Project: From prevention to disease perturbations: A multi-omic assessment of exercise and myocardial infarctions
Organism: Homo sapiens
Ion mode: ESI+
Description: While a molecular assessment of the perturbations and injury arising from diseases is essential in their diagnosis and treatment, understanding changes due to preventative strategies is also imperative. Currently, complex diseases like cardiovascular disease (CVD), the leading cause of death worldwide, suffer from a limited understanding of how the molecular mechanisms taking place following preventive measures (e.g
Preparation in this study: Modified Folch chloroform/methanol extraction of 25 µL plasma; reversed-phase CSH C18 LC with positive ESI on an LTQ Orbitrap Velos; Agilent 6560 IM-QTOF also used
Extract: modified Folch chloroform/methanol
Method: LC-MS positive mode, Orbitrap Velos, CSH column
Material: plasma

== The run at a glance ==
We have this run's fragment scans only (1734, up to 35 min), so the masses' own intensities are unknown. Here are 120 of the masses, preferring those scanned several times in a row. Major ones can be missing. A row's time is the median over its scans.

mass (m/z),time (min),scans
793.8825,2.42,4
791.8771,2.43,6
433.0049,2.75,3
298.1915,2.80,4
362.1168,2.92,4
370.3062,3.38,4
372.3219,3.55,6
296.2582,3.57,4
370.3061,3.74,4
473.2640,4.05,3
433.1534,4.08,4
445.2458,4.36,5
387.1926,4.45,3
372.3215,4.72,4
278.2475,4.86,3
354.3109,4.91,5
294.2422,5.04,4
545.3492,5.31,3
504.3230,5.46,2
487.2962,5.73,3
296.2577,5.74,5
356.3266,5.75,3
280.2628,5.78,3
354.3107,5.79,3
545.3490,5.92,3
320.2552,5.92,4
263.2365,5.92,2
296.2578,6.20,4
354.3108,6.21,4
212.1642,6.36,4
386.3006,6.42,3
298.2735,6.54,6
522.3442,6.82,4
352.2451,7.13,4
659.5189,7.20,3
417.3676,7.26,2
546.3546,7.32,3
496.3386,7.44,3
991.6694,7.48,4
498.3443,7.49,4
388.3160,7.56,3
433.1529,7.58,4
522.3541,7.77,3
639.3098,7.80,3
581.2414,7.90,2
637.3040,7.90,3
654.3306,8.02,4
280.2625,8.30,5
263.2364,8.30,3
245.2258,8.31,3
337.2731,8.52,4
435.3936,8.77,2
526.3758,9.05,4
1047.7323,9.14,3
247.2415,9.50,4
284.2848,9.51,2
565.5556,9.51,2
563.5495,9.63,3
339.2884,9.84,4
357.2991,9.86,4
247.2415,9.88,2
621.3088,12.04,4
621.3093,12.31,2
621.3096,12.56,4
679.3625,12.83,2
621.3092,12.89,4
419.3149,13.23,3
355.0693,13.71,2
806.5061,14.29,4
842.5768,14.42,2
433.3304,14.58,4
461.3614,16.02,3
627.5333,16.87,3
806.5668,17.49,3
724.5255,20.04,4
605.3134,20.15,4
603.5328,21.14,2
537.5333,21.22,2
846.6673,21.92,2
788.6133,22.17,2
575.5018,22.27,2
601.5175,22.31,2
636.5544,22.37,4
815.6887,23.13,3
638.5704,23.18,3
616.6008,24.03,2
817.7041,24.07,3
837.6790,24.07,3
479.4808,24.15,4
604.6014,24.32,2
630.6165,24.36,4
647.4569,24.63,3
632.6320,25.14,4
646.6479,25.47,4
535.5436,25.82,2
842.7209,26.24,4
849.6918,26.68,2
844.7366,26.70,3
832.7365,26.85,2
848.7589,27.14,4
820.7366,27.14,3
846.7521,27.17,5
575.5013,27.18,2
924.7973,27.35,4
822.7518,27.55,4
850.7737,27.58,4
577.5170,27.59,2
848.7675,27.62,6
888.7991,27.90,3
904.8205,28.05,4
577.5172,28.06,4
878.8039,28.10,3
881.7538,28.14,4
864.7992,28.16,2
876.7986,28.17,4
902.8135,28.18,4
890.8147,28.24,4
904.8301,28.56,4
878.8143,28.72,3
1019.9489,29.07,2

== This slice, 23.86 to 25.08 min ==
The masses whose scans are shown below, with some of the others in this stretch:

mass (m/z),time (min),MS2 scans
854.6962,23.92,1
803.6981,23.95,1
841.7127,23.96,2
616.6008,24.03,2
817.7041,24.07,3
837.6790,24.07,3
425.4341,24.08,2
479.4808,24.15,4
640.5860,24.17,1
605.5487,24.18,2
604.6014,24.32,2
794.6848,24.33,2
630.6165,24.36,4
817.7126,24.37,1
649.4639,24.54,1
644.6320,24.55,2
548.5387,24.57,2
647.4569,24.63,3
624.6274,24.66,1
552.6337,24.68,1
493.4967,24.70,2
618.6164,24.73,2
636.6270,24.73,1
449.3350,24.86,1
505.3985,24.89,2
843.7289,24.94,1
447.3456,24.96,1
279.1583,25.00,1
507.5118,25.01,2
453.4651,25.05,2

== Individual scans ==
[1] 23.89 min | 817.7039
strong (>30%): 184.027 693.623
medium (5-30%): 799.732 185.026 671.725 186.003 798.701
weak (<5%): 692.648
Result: The ion is C47H96N2O6P+. What was isolated is the M+2 isotope of that ion.

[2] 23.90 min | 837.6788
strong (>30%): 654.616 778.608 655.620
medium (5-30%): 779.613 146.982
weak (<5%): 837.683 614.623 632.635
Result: Ion C47H95N2NaO6P+, likely [M+Na]+ of C47H95N2O6P; structure open. Confidence 0.99. Likely class: Sphingolipids.
Peaks:
- 837.683 C47H95N2NaO6P+ (precursor)
- 778.608 C44H86NNaO6P+
- 146.982 C2H5NaO4P+

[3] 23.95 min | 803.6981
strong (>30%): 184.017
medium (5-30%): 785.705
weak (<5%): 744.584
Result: Ion formula probably C46H96N2O6P+. A better scan would help confirm this.

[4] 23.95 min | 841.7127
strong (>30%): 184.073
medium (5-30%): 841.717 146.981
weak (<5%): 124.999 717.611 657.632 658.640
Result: Likely the lipid SM 44:2;O2 (C49H97N2O6P, [M+H]+). A better scan would help confirm this. Confidence 0.81.
Peaks:
- 841.717 C49H98N2O6P+ (precursor)
- 184.073 C5H15NO4P+
- 124.999 C2H6O4P+

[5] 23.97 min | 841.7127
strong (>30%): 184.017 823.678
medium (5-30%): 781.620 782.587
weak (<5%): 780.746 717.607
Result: Ion formula probably C49H98N2O6P+. A better scan would help confirm this.

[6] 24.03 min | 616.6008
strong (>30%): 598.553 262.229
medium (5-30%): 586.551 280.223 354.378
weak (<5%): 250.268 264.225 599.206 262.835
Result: The ion is C41H78NO2+. A better scan would help confirm this.

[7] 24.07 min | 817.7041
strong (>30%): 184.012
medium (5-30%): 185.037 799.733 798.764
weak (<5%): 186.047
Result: Ion formula probably C47H96N2O6P+. What was isolated is the M+2 isotope of that ion.

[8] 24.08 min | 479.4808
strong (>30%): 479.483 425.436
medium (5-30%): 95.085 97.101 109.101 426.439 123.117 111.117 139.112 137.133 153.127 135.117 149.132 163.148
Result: Ion formula probably C32H63O2+. Confidence 0.58.
Peaks:
- 479.483 C32H63O2+ (precursor)
- 425.436 C28H57O2+
- 163.148 C12H19+
- 153.127 C10H17O+
- 149.132 C11H17+
- 139.112 C9H15O+
- 137.133 C10H17+
- 135.117 C10H15+
- 123.117 C9H15+
- 111.117 C8H15+
- 109.101 C8H13+
- 97.101 C7H13+
- 95.085 C7H11+

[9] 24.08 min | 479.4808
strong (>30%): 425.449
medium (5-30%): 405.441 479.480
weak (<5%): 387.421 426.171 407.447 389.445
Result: Ion formula probably C32H63O2+. Another ion of the same compound would help confirm this.

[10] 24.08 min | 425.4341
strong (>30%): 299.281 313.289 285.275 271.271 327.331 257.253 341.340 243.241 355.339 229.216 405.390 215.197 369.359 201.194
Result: Ion formula probably C28H57O2+. Much of the strong signal is not assigned to this ion.

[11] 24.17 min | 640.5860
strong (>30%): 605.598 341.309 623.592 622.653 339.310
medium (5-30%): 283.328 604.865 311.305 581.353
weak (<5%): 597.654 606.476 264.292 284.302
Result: The ion is C39H78NO5+. Much of the strong signal is not assigned to this ion.

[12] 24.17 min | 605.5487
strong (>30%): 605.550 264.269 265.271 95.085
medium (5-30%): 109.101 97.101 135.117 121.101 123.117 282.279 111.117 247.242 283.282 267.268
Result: Ion formula probably C39H73O4+. A better scan would help confirm this. Confidence 0.75.
Peaks:
- 605.550 C39H73O4+ (precursor)
- 267.268 C18H35O+
- 247.242 C18H31+
- 135.117 C10H15+
- 123.117 C9H15+
- 121.101 C9H13+
- 111.117 C8H15+
- 109.101 C8H13+
- 97.101 C7H13+
- 95.085 C7H11+

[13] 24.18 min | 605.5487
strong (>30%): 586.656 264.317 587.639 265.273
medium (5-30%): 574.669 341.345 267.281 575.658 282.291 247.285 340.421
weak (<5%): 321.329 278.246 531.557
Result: Ion formula probably C39H73O4+. A better scan would help confirm this. Much of the strong signal is not assigned to this ion.

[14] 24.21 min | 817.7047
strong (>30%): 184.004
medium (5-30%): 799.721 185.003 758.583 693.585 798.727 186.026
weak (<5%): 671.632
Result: Ion formula probably C47H96N2O6P+. What was isolated is the M+2 isotope of that ion.

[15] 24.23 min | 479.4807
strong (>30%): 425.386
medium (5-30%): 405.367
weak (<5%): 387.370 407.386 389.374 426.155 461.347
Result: Ion formula probably C32H63O2+. Another ion of the same compound would help confirm this. Much of the strong signal is not assigned to this ion.

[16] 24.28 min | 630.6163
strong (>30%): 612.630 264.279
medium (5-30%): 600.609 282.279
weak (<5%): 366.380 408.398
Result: The ion is C42H80NO2+. A better scan would help confirm this. Much of the strong signal is not assigned to this ion.

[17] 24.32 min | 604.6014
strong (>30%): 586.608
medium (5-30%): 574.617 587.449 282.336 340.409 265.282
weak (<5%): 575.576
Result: The ion is C40H78NO2+. A better scan would help confirm this. Much of the strong signal is not assigned to this ion.

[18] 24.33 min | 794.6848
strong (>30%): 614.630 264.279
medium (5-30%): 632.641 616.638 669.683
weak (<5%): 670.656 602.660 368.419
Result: The ion is C48H92NO7+. A better scan would help confirm this.

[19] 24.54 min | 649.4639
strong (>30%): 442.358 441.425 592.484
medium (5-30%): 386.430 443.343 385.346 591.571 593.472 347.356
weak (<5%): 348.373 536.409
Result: Ion formula probably C42H64O3P+. What was isolated is the M+2 isotope of that ion.

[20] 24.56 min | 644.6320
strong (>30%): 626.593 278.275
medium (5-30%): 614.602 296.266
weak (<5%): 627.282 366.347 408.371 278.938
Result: The ion is C43H82NO2+. A better scan would help confirm this. Much of the strong signal is not assigned to this ion.

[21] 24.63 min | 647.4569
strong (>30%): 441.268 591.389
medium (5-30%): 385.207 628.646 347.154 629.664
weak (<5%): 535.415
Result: The ion is C42H64O3P+. A better scan would help confirm this.

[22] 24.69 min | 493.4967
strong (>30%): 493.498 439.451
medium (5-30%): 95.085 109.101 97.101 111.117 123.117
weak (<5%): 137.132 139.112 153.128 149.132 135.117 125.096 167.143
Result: Ion formula probably C33H65O2+. A better scan would help confirm this. Confidence 0.70.
Peaks:
- 493.498 C33H65O2+ (precursor)
- 439.451 C29H59O2+
- 167.143 C11H19O+
- 153.128 C10H17O+
- 149.132 C11H17+
- 139.112 C9H15O+
- 137.132 C10H17+
- 135.117 C10H15+
- 125.096 C8H13O+
- 123.117 C9H15+
- 111.117 C8H15+
- 109.101 C8H13+
- 97.101 C7H13+
- 95.085 C7H11+

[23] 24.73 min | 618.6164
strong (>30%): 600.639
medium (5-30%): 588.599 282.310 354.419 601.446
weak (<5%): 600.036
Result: Reads as inorganic or metal-containing ion. Confidence 0.80.

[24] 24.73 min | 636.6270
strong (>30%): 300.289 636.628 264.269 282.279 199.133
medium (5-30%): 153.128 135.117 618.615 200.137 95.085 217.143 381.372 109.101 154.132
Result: The fragments point to ceramide: Cer 18:1;O2/23:0, C41H81NO3, [M+H]+.
Peaks:
- 636.628 C41H82NO3+ (precursor)
- 381.372 C25H49O2+
- 300.289 C18H38NO2+
- 282.279 C18H36NO+
- 264.269 C18H34N+
- 199.133 C11H19O3+
- 153.128 C10H17O+
- 135.117 C10H15+
- 109.101 C8H13+
- 95.085 C7H11+

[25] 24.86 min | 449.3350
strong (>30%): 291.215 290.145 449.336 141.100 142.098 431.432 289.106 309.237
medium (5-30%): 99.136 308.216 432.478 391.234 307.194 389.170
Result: Ion formula probably C26H45N2O4+. A better scan would help confirm this. Much of the strong signal is not assigned to this ion.

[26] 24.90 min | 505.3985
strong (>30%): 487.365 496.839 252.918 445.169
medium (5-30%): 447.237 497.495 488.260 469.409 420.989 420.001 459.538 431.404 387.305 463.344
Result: Ion formula probably C30H53N2O4+. A better scan would help confirm this.

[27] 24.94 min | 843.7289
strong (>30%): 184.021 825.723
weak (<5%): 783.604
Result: Ion formula probably C49H100N2O6P+. Much of the strong signal is not assigned to this ion.

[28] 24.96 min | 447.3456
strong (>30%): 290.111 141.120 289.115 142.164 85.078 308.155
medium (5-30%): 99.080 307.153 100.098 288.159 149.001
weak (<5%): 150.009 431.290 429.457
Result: Ion formula probably C28H47O4+. Much of the strong signal is not assigned to this ion.

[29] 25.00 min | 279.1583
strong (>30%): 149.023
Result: Ion C16H23O4+, likely [M+H]+ of C16H22O4; structure open. Confidence 0.72. Likely class: Benzene and substituted derivatives. A better scan would help confirm this.
Peaks:
- 149.023 C8H5O3+
Candidates for C16H22O4 [M+H]+, with the chance of each:
- Dibutyl phthalate, CCCCOC(=O)c1ccccc1C(=O)OCCCC: 25%
- Diisobutyl phthalate, CC(C)COC(=O)c1ccccc1C(=O)OCC(C)C: 6%
- Octyl hydrogen phthalate, CCCCCCCCOC(=O)c1ccccc1C(=O)O: 5%
- not listed: 64%

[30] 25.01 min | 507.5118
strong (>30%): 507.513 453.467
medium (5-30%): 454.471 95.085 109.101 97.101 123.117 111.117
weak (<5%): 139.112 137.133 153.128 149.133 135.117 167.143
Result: Ion formula probably C34H67O2+. Confidence 0.52.
Peaks:
- 507.513 C34H67O2+ (precursor)
- 453.467 C30H61O2+
- 167.143 C11H19O+
- 153.128 C10H17O+
- 149.133 C11H17+
- 139.112 C9H15O+
- 137.133 C10H17+
- 135.117 C10H15+
- 123.117 C9H15+
- 111.117 C8H15+
- 109.101 C8H13+
- 97.101 C7H13+
- 95.085 C7H11+

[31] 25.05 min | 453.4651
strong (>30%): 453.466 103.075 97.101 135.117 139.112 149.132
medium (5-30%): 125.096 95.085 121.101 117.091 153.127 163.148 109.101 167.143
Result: Ion formula probably C30H61O2+. Confidence 0.81. Likely class: Fatty Acyls.
Peaks:
- 453.466 C30H61O2+ (precursor)
- 167.143 C11H19O+
- 163.148 C12H19+
- 153.127 C10H17O+
- 149.132 C11H17+
- 139.112 C9H15O+
- 135.117 C10H15+
- 125.096 C8H13O+
- 121.101 C9H13+
- 117.091 C6H13O2+
- 109.101 C8H13+
- 103.075 C5H11O2+
- 97.101 C7H13+
- 95.085 C7H11+

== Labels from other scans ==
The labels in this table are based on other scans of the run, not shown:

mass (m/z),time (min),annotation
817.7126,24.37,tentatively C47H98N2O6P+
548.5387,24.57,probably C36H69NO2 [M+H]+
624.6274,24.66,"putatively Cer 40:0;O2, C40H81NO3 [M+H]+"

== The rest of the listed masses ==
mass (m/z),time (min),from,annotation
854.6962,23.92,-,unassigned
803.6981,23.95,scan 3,tentatively C46H96N2O6P+
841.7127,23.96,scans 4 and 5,"likely SM 44:2;O2, C49H97N2O6P [M+H]+"
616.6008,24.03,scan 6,probably C41H78NO2+
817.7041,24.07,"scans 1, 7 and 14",perhaps an isotope peak of C47H96N2O6P+
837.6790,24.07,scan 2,probably C47H95N2O6P [M+Na]+
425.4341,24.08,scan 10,tentatively C28H57O2+ (the spectrum may be mixed)
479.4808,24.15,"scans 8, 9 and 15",tentatively C32H63O2+
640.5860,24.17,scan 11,probably C39H78NO5+ (the spectrum may be mixed)
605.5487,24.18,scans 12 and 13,tentatively C39H73O4+
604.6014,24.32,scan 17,probably C40H78NO2+ (the spectrum may be mixed)
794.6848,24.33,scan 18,probably C48H92NO7+
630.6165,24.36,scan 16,probably C42H80NO2+ (the spectrum may be mixed)
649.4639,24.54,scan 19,perhaps an isotope peak of C42H64O3P+
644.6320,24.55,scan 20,probably C43H82NO2+ (the spectrum may be mixed)
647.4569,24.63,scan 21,probably C42H64O3P+
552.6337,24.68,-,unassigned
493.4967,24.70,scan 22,tentatively C33H65O2+
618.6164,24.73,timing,probably [M+H-H2O]+ of the molecule that gives 636.6270 (Cer 18:1;O2/23:0)
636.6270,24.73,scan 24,"Cer 18:1;O2/23:0, C41H81NO3 [M+H]+"
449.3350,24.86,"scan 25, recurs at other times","tentatively C26H45N2O4+ (the spectrum may be mixed) (perhaps background, or a peak's tail)"
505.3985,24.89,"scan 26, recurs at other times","tentatively C30H53N2O4+ (perhaps background, or a peak's tail)"
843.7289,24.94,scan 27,tentatively C49H100N2O6P+ (the spectrum may be mixed)
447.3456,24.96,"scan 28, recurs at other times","tentatively C28H47O4+ (the spectrum may be mixed) (perhaps background, or a peak's tail)"
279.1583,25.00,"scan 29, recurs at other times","probably C16H22O4 [M+H]+ (perhaps background, or a peak's tail)"
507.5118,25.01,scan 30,tentatively C34H67O2+
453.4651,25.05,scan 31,tentatively C30H61O2+

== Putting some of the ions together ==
- At 24.73 min, 2 masses probably come from one molecule, Cer 18:1;O2/23:0 (C41H81NO3): 636.6270 [M+H]+ and 618.6164 [M+H-H2O]+.